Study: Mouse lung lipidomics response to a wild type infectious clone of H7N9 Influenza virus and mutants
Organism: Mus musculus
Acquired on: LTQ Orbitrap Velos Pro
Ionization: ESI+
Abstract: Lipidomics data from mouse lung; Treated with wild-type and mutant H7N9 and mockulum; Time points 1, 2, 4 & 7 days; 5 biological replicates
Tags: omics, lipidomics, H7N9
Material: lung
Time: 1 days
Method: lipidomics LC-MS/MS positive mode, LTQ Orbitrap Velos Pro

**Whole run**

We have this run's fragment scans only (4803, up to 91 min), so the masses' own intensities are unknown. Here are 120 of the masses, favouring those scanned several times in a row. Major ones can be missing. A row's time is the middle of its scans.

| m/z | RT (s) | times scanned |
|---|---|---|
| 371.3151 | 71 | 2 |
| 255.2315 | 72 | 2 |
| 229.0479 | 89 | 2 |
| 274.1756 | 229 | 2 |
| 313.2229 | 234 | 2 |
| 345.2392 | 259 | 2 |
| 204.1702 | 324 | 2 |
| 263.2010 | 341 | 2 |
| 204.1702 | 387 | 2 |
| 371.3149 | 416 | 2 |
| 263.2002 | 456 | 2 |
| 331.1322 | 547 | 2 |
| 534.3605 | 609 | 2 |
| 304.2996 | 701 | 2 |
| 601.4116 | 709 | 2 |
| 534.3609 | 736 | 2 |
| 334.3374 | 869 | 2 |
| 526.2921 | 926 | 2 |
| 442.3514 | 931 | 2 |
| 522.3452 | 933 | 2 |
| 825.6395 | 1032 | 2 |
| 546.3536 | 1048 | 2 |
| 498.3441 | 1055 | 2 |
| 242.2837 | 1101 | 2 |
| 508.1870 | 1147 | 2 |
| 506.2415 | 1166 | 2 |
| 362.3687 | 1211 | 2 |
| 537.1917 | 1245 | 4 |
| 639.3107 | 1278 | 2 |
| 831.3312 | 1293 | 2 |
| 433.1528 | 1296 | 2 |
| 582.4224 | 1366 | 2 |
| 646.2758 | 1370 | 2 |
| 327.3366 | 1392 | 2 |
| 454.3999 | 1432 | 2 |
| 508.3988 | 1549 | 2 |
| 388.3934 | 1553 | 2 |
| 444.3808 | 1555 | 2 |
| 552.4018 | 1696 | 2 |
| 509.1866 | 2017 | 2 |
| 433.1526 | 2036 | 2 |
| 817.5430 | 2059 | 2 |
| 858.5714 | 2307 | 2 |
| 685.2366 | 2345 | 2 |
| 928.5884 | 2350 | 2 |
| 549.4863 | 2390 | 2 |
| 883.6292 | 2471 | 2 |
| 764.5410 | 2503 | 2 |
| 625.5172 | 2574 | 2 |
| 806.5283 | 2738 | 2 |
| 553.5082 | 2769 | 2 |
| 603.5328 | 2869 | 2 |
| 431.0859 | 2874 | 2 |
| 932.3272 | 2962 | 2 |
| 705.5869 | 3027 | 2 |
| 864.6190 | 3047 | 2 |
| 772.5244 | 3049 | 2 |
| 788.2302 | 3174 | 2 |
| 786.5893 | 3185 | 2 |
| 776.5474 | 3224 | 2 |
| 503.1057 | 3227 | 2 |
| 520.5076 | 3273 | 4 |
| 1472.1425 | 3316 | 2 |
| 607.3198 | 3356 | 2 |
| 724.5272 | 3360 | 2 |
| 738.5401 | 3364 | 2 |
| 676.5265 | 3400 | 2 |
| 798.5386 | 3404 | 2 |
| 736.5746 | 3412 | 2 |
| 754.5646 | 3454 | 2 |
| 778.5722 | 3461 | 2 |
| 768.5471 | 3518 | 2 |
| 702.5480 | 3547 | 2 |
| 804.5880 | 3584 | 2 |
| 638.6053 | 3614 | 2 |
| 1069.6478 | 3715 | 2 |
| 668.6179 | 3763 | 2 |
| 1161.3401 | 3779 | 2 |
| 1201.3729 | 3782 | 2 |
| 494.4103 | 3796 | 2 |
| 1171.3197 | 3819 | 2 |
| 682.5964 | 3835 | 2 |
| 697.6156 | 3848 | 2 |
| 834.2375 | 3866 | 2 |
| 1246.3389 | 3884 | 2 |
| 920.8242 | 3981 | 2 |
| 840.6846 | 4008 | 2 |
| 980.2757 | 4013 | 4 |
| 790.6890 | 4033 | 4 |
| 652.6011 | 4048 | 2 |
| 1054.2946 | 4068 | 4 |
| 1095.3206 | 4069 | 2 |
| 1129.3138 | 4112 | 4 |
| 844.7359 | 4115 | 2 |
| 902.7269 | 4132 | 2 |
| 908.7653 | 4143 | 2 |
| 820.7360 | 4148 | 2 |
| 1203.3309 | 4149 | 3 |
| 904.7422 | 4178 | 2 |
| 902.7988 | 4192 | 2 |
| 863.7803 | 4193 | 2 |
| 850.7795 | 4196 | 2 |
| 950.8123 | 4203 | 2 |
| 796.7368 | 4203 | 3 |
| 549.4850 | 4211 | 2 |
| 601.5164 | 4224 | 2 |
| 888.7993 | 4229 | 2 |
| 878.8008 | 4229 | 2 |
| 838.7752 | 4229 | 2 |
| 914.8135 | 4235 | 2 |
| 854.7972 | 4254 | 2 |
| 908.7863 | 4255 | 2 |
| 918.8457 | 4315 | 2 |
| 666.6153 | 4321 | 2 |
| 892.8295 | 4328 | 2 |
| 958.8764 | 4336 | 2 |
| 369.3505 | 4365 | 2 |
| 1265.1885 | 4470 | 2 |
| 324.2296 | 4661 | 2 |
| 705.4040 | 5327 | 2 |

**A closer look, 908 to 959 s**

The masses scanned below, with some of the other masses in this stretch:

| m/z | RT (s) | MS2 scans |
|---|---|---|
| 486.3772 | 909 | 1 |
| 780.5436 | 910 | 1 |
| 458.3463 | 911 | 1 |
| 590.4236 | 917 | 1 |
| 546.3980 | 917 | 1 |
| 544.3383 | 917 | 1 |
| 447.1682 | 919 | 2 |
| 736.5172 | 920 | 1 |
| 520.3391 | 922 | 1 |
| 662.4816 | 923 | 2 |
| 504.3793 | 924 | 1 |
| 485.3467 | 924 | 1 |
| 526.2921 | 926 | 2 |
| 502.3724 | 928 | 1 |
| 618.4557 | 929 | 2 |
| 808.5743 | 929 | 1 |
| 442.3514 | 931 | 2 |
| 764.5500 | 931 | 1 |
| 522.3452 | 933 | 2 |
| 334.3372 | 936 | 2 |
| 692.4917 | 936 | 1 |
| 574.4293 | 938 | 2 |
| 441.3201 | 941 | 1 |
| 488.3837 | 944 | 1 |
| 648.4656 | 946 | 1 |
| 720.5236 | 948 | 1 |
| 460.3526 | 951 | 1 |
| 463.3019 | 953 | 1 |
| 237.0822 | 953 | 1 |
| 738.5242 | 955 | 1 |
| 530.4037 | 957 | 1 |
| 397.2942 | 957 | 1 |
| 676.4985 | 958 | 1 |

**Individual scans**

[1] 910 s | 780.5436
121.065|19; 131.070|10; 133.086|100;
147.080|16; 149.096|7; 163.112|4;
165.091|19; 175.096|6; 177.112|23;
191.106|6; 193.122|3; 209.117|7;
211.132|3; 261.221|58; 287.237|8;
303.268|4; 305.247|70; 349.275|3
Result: Ion C40H78NO13+, likely [M+NH4]+ of C40H74O13; structure open. Class: Phenol ethers.
Chance of each structure for C40H74O13 [M+NH4]+: 21% CCCCCCCCCCc1ccc(OCCOCCOCCOCCOCCOCCOCCOCCOCCOCCOCCOCCO)cc1 (in silico) | 3% CCCCCCCCCc1cc(C)ccc1OCCOCCOCCOCCOCCOCCOCCOCCOCCOCCOCCOCCO | 76% none of these
Peak formulas, by exact mass: 305.247: C20H33O2+ | 303.268: C21H35O+ | 287.237: C20H31O+ | 261.221: C18H29O+ | 209.117: C12H17O3+ | 191.106: C12H15O2+ | 177.112: C8H17O4+ | 175.096: C8H15O4+ | 165.091: C10H13O2+ | 163.112: C11H15O+ | 149.096: C10H13O+ | 147.080: C10H11O+ | 133.086: C6H13O3+ | 131.070: C6H11O3+ | 121.065: C8H9O+

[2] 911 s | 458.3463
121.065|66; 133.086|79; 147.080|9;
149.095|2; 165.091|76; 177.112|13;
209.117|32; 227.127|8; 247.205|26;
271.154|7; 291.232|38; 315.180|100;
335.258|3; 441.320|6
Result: Tentatively CCCCCCC(C)(C)c1ccc(OCCOCCOCCOCCOCCO)cc1 or a related isomer (C25H44O6, [M+NH4]+). Class: Benzene and substituted derivatives.
Chance of each structure for C25H44O6 [M+NH4]+: 26% CCCCCCC(C)(C)c1ccc(OCCOCCOCCOCCOCCO)cc1 | 11% CCCCCCCCCc1ccc(OCCOCCOCCOCCOCCO)cc1 | 4% CCCCCC(C)(CC)c1ccc(OCCOCCOCCOCCOCCO)cc1 | 4% CCC(C)CCC(CC)c1ccc(OCCOCCOCCOCCOCCO)cc1 | 55% none of these
Peak formulas, by exact mass: 441.320: C25H45O6+ loss of NH3 | 315.180: C16H27O6+ | 271.154: C14H23O5+ | 247.205: C17H27O+ | 227.127: C12H19O4+ | 209.117: C12H17O3+ | 165.091: C10H13O2+ | 147.080: C10H11O+ | 121.065: C8H9O+

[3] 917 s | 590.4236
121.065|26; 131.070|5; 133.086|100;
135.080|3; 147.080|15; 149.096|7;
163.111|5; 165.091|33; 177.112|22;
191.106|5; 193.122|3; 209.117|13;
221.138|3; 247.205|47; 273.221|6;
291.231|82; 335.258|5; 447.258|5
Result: Tentatively CCCCCCCCCc1ccc(OCCOCCOCCOCCOCCOCCOCCOCCO)cc1 or a related isomer (C31H56O9, [M+NH4]+).
Chance of each structure for C31H56O9 [M+NH4]+: 32% CCCCCCCCCc1ccc(OCCOCCOCCOCCOCCOCCOCCOCCO)cc1 | 6% CCCCCCC(C)(C)c1ccc(OCCOCCOCCOCCOCCOCCOCCOCCO)cc1 | 4% CCC(C)CCC(CC)c1ccc(OCCOCCOCCOCCOCCOCCOCCOCCO)cc1 | 4% CCCCC(CCCC)c1ccc(OCCOCCOCCOCCOCCOCCOCCOCCO)cc1 | 3% CCCCCC(C)(CC)c1ccc(OCCOCCOCCOCCOCCOCCOCCOCCO)cc1 | 51% none of these
Peak formulas, by exact mass: 447.258: C22H39O9+ | 291.231: C19H31O2+ | 273.221: C19H29O+ | 247.205: C17H27O+ | 209.117: C12H17O3+ | 191.106: C12H15O2+ | 165.091: C10H13O2+ | 163.111: C11H15O+ | 149.096: C10H13O+ | 147.080: C10H11O+ | 131.070: C6H11O3+ | 121.065: C8H9O+

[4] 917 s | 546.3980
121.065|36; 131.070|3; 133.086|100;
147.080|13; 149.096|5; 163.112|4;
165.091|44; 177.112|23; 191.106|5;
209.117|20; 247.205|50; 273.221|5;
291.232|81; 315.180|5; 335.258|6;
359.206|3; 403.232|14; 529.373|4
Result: Tentatively CCCCCCCCCc1ccc(OCCOCCOCCOCCOCCOCCOCCO)cc1 or a related isomer (C29H52O8, [M+NH4]+).
Chance of each structure for C29H52O8 [M+NH4]+: 11% CCCCCCCCCc1ccc(OCCOCCOCCOCCOCCOCCOCCO)cc1 | 11% CCCCCCC(C)(C)c1ccc(OCCOCCOCCOCCOCCOCCOCCO)cc1 | 78% none of these
Peak formulas, by exact mass: 529.373: C29H53O8+ loss of NH3 | 403.232: C20H35O8+ | 315.180: C16H27O6+ | 291.232: C19H31O2+ | 273.221: C19H29O+ | 247.205: C17H27O+ | 209.117: C12H17O3+ | 191.106: C12H15O2+ | 165.091: C10H13O2+ | 163.112: C11H15O+ | 149.096: C10H13O+ | 147.080: C10H11O+ | 121.065: C8H9O+

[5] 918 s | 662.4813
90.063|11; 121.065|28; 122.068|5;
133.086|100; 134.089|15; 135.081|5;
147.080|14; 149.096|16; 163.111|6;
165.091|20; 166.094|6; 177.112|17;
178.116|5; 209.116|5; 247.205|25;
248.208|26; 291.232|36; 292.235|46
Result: Ion C35H68NO10+, likely [M+NH4]+ of C35H64O10; structure open. A better scan would help confirm this.
Chance of each structure for C35H64O10 [M+NH4]+: 13% CCCCCCCCCc1ccc(OCCOCCOCCOCCOCCOCCOCCOCCOCCOCC)cc1 | 3% CCCCCCCCCCCc1ccc(OCCOCCOCCOCCOCCOCCOCCOCCOCCO)cc1 (in silico) | 84% none of these
Peak formulas, by exact mass: 291.232: C19H31O2+ | 247.205: C17H27O+ | 165.091: C10H13O2+ | 163.111: C11H15O+ | 149.096: C10H13O+ | 147.080: C10H11O+ | 135.081: C9H11O+ | 121.065: C8H9O+

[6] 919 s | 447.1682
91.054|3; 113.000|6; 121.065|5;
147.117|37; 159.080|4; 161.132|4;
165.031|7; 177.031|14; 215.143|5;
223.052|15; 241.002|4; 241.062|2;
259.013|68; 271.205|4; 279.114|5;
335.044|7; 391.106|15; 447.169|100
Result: Losses from the precursor: C4H8 to 391.106. By mass alone: 161.132 C12H17+, 147.117 C11H15+, 121.065 C8H9O+. Ranked ion formulas (unconfirmed): C20H33O7P2+ 0.25. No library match.

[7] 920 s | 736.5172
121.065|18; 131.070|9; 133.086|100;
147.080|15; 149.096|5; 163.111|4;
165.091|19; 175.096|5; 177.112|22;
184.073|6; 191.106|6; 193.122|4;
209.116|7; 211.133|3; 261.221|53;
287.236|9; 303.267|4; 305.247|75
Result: Ion C38H74NO12+, likely [M+NH4]+ of C38H70O12; structure open.
Chance of each structure for C38H70O12 [M+NH4]+: 21% CCCCCCCCCCc1ccc(OCCOCCOCCOCCOCCOCCOCCOCCOCCOCCOCCO)cc1 (in silico) | 79% none of these
Peak formulas, by exact mass: 305.247: C20H33O2+ | 303.267: C21H35O+ | 287.236: C20H31O+ | 261.221: C18H29O+ | 209.116: C12H17O3+ | 193.122: C12H17O2+ | 191.106: C12H15O2+ | 177.112: C8H17O4+ | 175.096: C8H15O4+ | 165.091: C10H13O2+ | 163.111: C11H15O+ | 149.096: C10H13O+ | 147.080: C10H11O+ | 133.086: C6H13O3+ | 131.070: C6H11O3+ | 121.065: C8H9O+

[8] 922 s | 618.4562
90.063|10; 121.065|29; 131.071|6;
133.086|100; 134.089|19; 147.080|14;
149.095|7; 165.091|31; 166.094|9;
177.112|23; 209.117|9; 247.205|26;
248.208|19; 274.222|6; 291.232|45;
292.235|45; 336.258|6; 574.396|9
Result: By mass alone: 133.086 C6H13O3+, 131.071 C6H11O3+, 121.065 C8H9O+. Commonly read as 133.086 (polyethylene glycol unit), though other structures fit. No formula scored well. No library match.

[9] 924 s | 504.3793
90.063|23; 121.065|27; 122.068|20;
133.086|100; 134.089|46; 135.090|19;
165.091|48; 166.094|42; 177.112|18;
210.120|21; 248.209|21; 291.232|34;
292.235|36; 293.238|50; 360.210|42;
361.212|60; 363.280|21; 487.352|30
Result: Best ion formula, uncertain: C27H52NO7+. The selected precursor is its M+2 isotope peak.

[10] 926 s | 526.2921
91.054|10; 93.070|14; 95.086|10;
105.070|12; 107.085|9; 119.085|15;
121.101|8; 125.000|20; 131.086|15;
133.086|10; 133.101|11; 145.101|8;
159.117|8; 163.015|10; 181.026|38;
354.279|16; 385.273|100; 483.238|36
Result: Composition C27H45NO7P+; not identified further. Class: Glycerophospholipids.
Peak formulas, by exact mass: 483.238: C24H38NO7P+• | 385.273: C25H37O3+ | 354.279: C24H36NO+ | 181.026: C5H10O5P+ | 163.015: C5H8O4P+ | 159.117: C12H15+ | 145.101: C11H13+ | 133.101: C10H13+ | 131.086: C10H11+ | 125.000: C2H6O4P+ | 121.101: C9H13+ | 119.085: C9H11+ | 107.085: C8H11+ | 105.070: C8H9+ | 95.086: C7H11+ | 93.070: C7H9+ | 91.054: C7H7+

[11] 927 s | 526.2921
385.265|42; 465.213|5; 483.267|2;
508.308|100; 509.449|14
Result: Best ion formula, uncertain: C27H45NO7P+. Much of the strong signal is not assigned to this ion.

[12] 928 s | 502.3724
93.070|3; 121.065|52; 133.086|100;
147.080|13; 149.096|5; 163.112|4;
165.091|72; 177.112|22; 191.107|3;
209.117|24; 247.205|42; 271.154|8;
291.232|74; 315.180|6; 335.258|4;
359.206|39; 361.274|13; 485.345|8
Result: Tentatively CCCCCCCCCc1ccc(OCCOCCOCCOCCOCCOCCO)cc1 or a related isomer (C27H48O7, [M+NH4]+). Class: Benzene and substituted derivatives.
Chance of each structure for C27H48O7 [M+NH4]+: 21% CCCCCCCCCc1ccc(OCCOCCOCCOCCOCCOCCO)cc1 | 21% CCCCCCC(C)(C)c1ccc(OCCOCCOCCOCCOCCOCCO)cc1 | 4% CCC(C)CCC(CC)c1ccc(OCCOCCOCCOCCOCCOCCO)cc1 | 54% none of these
Peak formulas, by exact mass: 485.345: C27H49O7+ loss of NH3 | 359.206: C18H31O7+ | 315.180: C16H27O6+ | 271.154: C14H23O5+ | 247.205: C17H27O+ | 209.117: C12H17O3+ | 165.091: C10H13O2+ | 149.096: C10H13O+ | 147.080: C10H11O+ | 121.065: C8H9O+

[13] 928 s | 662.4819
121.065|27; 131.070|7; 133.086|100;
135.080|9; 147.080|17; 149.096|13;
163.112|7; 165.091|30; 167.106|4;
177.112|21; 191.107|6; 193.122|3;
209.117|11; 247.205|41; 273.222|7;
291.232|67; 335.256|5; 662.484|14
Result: Ion C35H68NO10+, likely [M+NH4]+ of C35H64O10; structure open.
Chance of each structure for C35H64O10 [M+NH4]+: 18% CCCCCCCCCc1ccc(OCCOCCOCCOCCOCCOCCOCCOCCOCCOCC)cc1 | 4% CCCCCCCCCCCc1ccc(OCCOCCOCCOCCOCCOCCOCCOCCOCCO)cc1 (in silico) | 78% none of these
Peak formulas, by exact mass: 662.484: C35H68NO10+ (precursor) | 335.256: C21H35O3+ | 291.232: C19H31O2+ | 273.222: C19H29O+ | 247.205: C17H27O+ | 209.117: C12H17O3+ | 191.107: C12H15O2+ | 165.091: C10H13O2+ | 163.112: C11H15O+ | 149.096: C10H13O+ | 147.080: C10H11O+ | 135.080: C9H11O+ | 131.070: C6H11O3+ | 121.065: C8H9O+

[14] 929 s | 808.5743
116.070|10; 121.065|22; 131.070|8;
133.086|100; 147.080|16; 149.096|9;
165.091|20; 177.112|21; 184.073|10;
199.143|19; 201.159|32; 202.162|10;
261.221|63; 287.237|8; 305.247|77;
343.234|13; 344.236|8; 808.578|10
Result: By mass alone: 133.086 C6H13O3+, 131.070 C6H11O3+, 121.065 C8H9O+, 116.070 C5H10NO2+. Commonly read as 133.086 (polyethylene glycol unit), though other structures fit. No formula scored well. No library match.

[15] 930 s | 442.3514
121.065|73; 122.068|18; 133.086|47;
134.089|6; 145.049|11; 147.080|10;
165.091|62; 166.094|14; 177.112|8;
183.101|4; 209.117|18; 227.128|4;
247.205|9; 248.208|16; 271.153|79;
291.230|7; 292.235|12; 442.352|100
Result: Ion C25H48NO5+, likely [M+NH4]+ of C25H44O5; structure open.
Peak formulas, by exact mass: 442.352: C25H48NO5+ (precursor) | 271.153: C14H23O5+ | 227.128: C12H19O4+ | 209.117: C12H17O3+ | 183.101: C10H15O3+ | 165.091: C10H13O2+ | 147.080: C10H11O+ | 145.049: C6H9O4+ | 121.065: C8H9O+

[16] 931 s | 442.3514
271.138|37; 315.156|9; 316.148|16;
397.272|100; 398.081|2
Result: Composition C25H48NO5+; not identified further. A better scan would help confirm this. Much of the strong signal is not assigned to this ion.

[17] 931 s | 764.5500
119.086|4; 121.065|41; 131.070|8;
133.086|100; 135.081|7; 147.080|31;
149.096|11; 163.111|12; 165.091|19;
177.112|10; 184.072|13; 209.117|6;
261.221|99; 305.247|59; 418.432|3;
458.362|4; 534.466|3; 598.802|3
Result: Ion C40H78NO12+, likely [M+NH4]+ of C40H74O12; structure open. Class: Phenol ethers.
Peak formulas, by exact mass: 305.247: C20H33O2+ | 261.221: C18H29O+ | 209.117: C12H17O3+ | 177.112: C8H17O4+ | 165.091: C10H13O2+ | 163.111: C11H15O+ | 149.096: C10H13O+ | 147.080: C10H11O+ | 135.081: C9H11O+ | 133.086: C6H13O3+ | 131.070: C6H11O3+ | 121.065: C8H9O+ | 119.086: C9H11+

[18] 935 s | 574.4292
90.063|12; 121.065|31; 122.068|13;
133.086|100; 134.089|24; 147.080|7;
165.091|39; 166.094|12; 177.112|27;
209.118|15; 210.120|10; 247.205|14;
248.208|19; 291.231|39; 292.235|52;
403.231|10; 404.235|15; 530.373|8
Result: Best ion formula, uncertain: C31H60NO8+. This spectrum alone may not be enough to confirm it.
Peak formulas, by exact mass: 403.231: C20H35O8+ | 291.231: C19H31O2+ | 247.205: C17H27O+ | 209.118: C12H17O3+ | 165.091: C10H13O2+ | 147.080: C10H11O+ | 121.065: C8H9O+

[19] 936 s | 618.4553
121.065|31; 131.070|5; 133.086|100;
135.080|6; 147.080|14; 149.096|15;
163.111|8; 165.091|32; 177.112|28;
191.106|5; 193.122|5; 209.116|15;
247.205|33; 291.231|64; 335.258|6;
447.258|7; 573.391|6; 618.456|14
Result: Ranked ion formulas (unconfirmed): C33H64NO9+ 0.65. If C33H64NO9+: fragment formulas: 447.258 C22H39O9+, 335.258 C21H35O3+, 291.231 C19H31O2+, 247.205 C17H27O+, 209.116 C12H17O3+, 193.122 C12H17O2+, 191.106 C12H15O2+, 165.091 C10H13O2+, 163.111 C11H15O+, 149.096 C10H13O+, 147.080 C10H11O+, 135.080 C9H11O+, 131.070 C6H11O3+, 121.065 C8H9O+. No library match.

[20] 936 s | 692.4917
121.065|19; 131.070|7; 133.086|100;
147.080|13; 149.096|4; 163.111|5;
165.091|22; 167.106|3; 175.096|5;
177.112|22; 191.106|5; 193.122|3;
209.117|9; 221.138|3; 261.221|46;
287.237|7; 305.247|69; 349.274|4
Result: Ion C36H70NO11+, likely [M+NH4]+ of C36H66O11; structure open.
Chance of each structure for C36H66O11 [M+NH4]+: 19% CCCCCCCCCCc1ccc(OCCOCCOCCOCCOCCOCCOCCOCCOCCOCCO)cc1 (in silico) | 4% CCCCCCCCCCc1ccccc1OCCOCCOCCOCCOCCOCCOCCOCCOCCOCCO | 77% none of these
Peak formulas, by exact mass: 305.247: C20H33O2+ | 287.237: C20H31O+ | 261.221: C18H29O+ | 209.117: C12H17O3+ | 191.106: C12H15O2+ | 177.112: C8H17O4+ | 175.096: C8H15O4+ | 165.091: C10H13O2+ | 163.111: C11H15O+ | 149.096: C10H13O+ | 147.080: C10H11O+ | 133.086: C6H13O3+ | 131.070: C6H11O3+ | 121.065: C8H9O+

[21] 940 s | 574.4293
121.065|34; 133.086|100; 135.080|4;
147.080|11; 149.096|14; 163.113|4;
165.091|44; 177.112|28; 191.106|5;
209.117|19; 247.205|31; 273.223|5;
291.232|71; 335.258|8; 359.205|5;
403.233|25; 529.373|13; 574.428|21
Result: Best ion formula, uncertain: C31H60NO8+.
Peak formulas, by exact mass: 574.428: C31H60NO8+ (precursor) | 529.373: C29H53O8+ loss of C2H7N | 403.233: C20H35O8+ | 359.205: C18H31O7+ | 291.232: C19H31O2+ | 247.205: C17H27O+ | 209.117: C12H17O3+ | 191.106: C12H15O2+ | 165.091: C10H13O2+ | 149.096: C10H13O+ | 147.080: C10H11O+ | 121.065: C8H9O+

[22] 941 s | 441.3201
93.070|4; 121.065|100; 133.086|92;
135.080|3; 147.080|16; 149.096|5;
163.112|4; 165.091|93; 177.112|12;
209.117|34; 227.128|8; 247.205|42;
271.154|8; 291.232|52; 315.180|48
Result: Tentatively CCCCCCCCCc1ccc(OCCOCCOCCOCCOCCO)cc1 or a related isomer (C25H44O6, [M+H]+). Class: Phenol ethers.
Chance of each structure for C25H44O6 [M+H]+: 21% CCCCCCCCCc1ccc(OCCOCCOCCOCCOCCO)cc1 | 9% CCCCCCC(C)(C)c1ccc(OCCOCCOCCOCCOCCO)cc1 | 4% CCC(C)CCC(CC)c1ccc(OCCOCCOCCOCCOCCO)cc1 | 66% none of these
Peak formulas, by exact mass: 315.180: C16H27O6+ | 291.232: C19H31O2+ | 271.154: C14H23O5+ | 247.205: C17H27O+ | 227.128: C12H19O4+ | 209.117: C12H17O3+ | 165.091: C10H13O2+ | 149.096: C10H13O+ | 147.080: C10H11O+ | 121.065: C8H9O+ | 93.070: C7H9+

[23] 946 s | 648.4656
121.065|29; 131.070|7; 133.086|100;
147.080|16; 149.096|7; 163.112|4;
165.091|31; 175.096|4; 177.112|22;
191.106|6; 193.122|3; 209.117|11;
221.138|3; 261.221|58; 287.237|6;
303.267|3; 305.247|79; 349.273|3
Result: Ion C34H66NO10+, likely [M+NH4]+ of C34H62O10; structure open.
Chance of each structure for C34H62O10 [M+NH4]+: 15% CCCCCCCCCCc1ccc(OCCOCCOCCOCCOCCOCCOCCOCCOCCO)cc1 (in silico) | 85% none of these
Peak formulas, by exact mass: 305.247: C20H33O2+ | 287.237: C20H31O+ | 261.221: C18H29O+ | 209.117: C12H17O3+ | 191.106: C12H15O2+ | 175.096: C8H15O4+ | 165.091: C10H13O2+ | 163.112: C11H15O+ | 149.096: C10H13O+ | 147.080: C10H11O+ | 131.070: C6H11O3+ | 121.065: C8H9O+

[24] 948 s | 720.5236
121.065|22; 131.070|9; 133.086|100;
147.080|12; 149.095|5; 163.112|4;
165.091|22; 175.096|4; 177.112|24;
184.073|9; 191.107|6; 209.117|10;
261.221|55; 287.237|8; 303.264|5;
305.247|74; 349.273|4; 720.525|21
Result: Ranked ion formulas (unconfirmed): C38H74NO11+ 0.61. If C38H74NO11+: fragments: 305.247 C20H33O2+, 287.237 C20H31O+, 261.221 C18H29O+, 209.117 C12H17O3+, 191.107 C12H15O2+, 165.091 C10H13O2+, 163.112 C11H15O+, 149.095 C10H13O+, 147.080 C10H11O+, 131.070 C6H11O3+, 121.065 C8H9O+. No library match.

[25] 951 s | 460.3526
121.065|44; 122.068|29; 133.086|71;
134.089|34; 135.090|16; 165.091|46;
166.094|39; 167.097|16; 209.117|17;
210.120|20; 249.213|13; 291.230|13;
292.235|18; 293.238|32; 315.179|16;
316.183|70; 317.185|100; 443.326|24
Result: Losses from the precursor: NH3 to 443.326. By mass alone: 133.086 C6H13O3+, 121.065 C8H9O+. Commonly read as 133.086 (polyethylene glycol unit), though other structures fit. No formula scored well. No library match.

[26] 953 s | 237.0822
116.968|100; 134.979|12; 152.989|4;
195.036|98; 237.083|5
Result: Reads as inorganic or metal-containing ion.

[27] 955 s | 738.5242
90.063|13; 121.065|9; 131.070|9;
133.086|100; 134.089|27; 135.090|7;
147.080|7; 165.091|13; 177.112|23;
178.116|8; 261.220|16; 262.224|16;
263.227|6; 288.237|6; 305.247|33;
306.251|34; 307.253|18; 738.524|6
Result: By mass alone: 133.086 C6H13O3+, 131.070 C6H11O3+, 121.065 C8H9O+. Commonly read as 133.086 (polyethylene glycol unit), though other structures fit. No formula scored well. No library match.

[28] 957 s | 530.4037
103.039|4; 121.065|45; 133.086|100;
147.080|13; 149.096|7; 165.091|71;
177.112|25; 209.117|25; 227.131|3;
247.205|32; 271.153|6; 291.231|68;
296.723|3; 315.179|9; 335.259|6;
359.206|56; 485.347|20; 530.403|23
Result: Ion C29H56NO7+, likely [M+NH4]+ of C29H52O7; structure open.
Chance of each structure for C29H52O7 [M+NH4]+: 10% CCCCCCCCCc1ccc(OCCOCCOCCOCCOCCOCCOCC)cc1 | 3% CCCCCCCCC(C)(C)c1ccc(OCCOCCOCCOCCOCCOCCO)cc1 (in silico) | 87% none of these
Peak formulas, by exact mass: 530.403: C29H56NO7+ (precursor) | 485.347: C27H49O7+ loss of C2H7N | 359.206: C18H31O7+ | 315.179: C16H27O6+ | 291.231: C19H31O2+ | 271.153: C14H23O5+ | 247.205: C17H27O+ | 209.117: C12H17O3+ | 165.091: C10H13O2+ | 149.096: C10H13O+ | 147.080: C10H11O+ | 121.065: C8H9O+ | 103.039: C4H7O3+

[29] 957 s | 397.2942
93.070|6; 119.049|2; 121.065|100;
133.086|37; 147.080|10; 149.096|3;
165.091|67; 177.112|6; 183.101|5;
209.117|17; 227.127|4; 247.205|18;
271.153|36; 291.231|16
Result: Tentatively nonoxynol 4, CCCCCCCCCc1ccc(OCCOCCOCCOCCO)cc1 or a related isomer (C23H40O5, [M+H]+).
Chance of each structure for C23H40O5 [M+H]+: 8% nonoxynol 4, CCCCCCCCCc1ccc(OCCOCCOCCOCCO)cc1 | 6% CCCCCCC(C)(C)c1ccc(OCCOCCOCCOCCO)cc1 | 86% none of these
Peak formulas, by exact mass: 291.231: C19H31O2+ | 271.153: C14H23O5+ | 247.205: C17H27O+ | 227.127: C12H19O4+ | 209.117: C12H17O3+ | 183.101: C10H15O3+ | 165.091: C10H13O2+ | 147.080: C10H11O+ | 121.065: C8H9O+ | 93.070: C7H9+

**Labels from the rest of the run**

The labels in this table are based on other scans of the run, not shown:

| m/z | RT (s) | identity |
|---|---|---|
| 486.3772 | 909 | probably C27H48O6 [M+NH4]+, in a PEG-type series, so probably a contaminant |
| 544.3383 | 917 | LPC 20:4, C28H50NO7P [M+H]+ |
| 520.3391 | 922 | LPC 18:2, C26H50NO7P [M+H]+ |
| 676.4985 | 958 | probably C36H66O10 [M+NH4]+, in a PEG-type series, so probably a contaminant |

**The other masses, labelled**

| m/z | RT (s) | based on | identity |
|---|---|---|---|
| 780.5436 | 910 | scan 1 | probably C40H74O13 [M+NH4]+, in a PEG-type series, so probably a contaminant |
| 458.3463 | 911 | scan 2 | tentatively CCCCCCC(C)(C)c1ccc(OCCOCCOCCOCCOCCO)cc1 or an isomer, C25H44O6 [M+NH4]+, usually a lab contaminant |
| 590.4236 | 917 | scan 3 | tentatively CCCCCCCCCc1ccc(OCCOCCOCCOCCOCCOCCOCCOCCO)cc1 or an isomer, C31H56O9 [M+NH4]+, usually a lab contaminant |
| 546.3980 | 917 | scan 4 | tentatively CCCCCCCCCc1ccc(OCCOCCOCCOCCOCCOCCOCCO)cc1 or an isomer, C29H52O8 [M+NH4]+, usually a lab contaminant |
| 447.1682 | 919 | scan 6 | unknown |
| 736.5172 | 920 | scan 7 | probably C38H70O12 [M+NH4]+, in a PEG-type series, so probably a contaminant |
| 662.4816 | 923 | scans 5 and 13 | probably C35H64O10 [M+NH4]+, in a PEG-type series, so probably a contaminant |
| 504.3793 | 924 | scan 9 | perhaps an isotope peak of C27H52NO7+ |
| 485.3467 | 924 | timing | probably [M+H]+ of the molecule that gives 502.3724 (tentatively CCCCCCCCCc1ccc(OCCOCCOCCOCCOCCOCCO)cc1 or an isomer), usually a lab contaminant |
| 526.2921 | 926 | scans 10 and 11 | C27H45NO7P+ |
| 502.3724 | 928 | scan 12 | tentatively CCCCCCCCCc1ccc(OCCOCCOCCOCCOCCOCCO)cc1 or an isomer, C27H48O7 [M+NH4]+, usually a lab contaminant |
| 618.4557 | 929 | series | likely an ethoxylated polymer, one of a series with steps of C2H4O |
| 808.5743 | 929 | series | likely an ethoxylated polymer, one of a series with steps of C2H4O |
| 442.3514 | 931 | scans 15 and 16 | probably C25H44O5 [M+NH4]+, in a PEG-type series, so probably a contaminant |
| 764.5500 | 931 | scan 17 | probably C40H74O12 [M+NH4]+, in a PEG-type series, so probably a contaminant |
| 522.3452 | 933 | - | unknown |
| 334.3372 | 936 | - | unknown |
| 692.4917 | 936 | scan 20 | probably C36H66O11 [M+NH4]+ |
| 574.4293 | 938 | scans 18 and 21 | tentatively C31H60NO8+, in a PEG-type series, so probably a contaminant |
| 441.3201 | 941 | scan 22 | tentatively CCCCCCCCCc1ccc(OCCOCCOCCOCCOCCO)cc1 or an isomer, C25H44O6 [M+H]+, usually a lab contaminant |
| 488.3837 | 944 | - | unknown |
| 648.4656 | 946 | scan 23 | probably C34H62O10 [M+NH4]+, in a PEG-type series, so probably a contaminant |
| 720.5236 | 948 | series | likely an ethoxylated polymer, one of a series with steps of C2H4O |
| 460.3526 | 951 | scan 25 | unknown |
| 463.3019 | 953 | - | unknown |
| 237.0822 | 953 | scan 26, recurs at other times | probably an inorganic or metal-containing ion (perhaps background, or a peak's tail) |
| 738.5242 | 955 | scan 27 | unknown |
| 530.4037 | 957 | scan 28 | probably C29H52O7 [M+NH4]+, in a PEG-type series, so probably a contaminant |
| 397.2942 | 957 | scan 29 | tentatively nonoxynol 4 or an isomer, C23H40O5 [M+H]+, usually a lab contaminant |

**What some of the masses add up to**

- At 928 s, 2 masses probably come from one molecule, tentatively CCCCCCCCCc1ccc(OCCOCCOCCOCCOCCOCCO)cc1 or an isomer (C27H48O7), usually a lab contaminant: 502.3724 [M+NH4]+ and 485.3467 [M+H]+.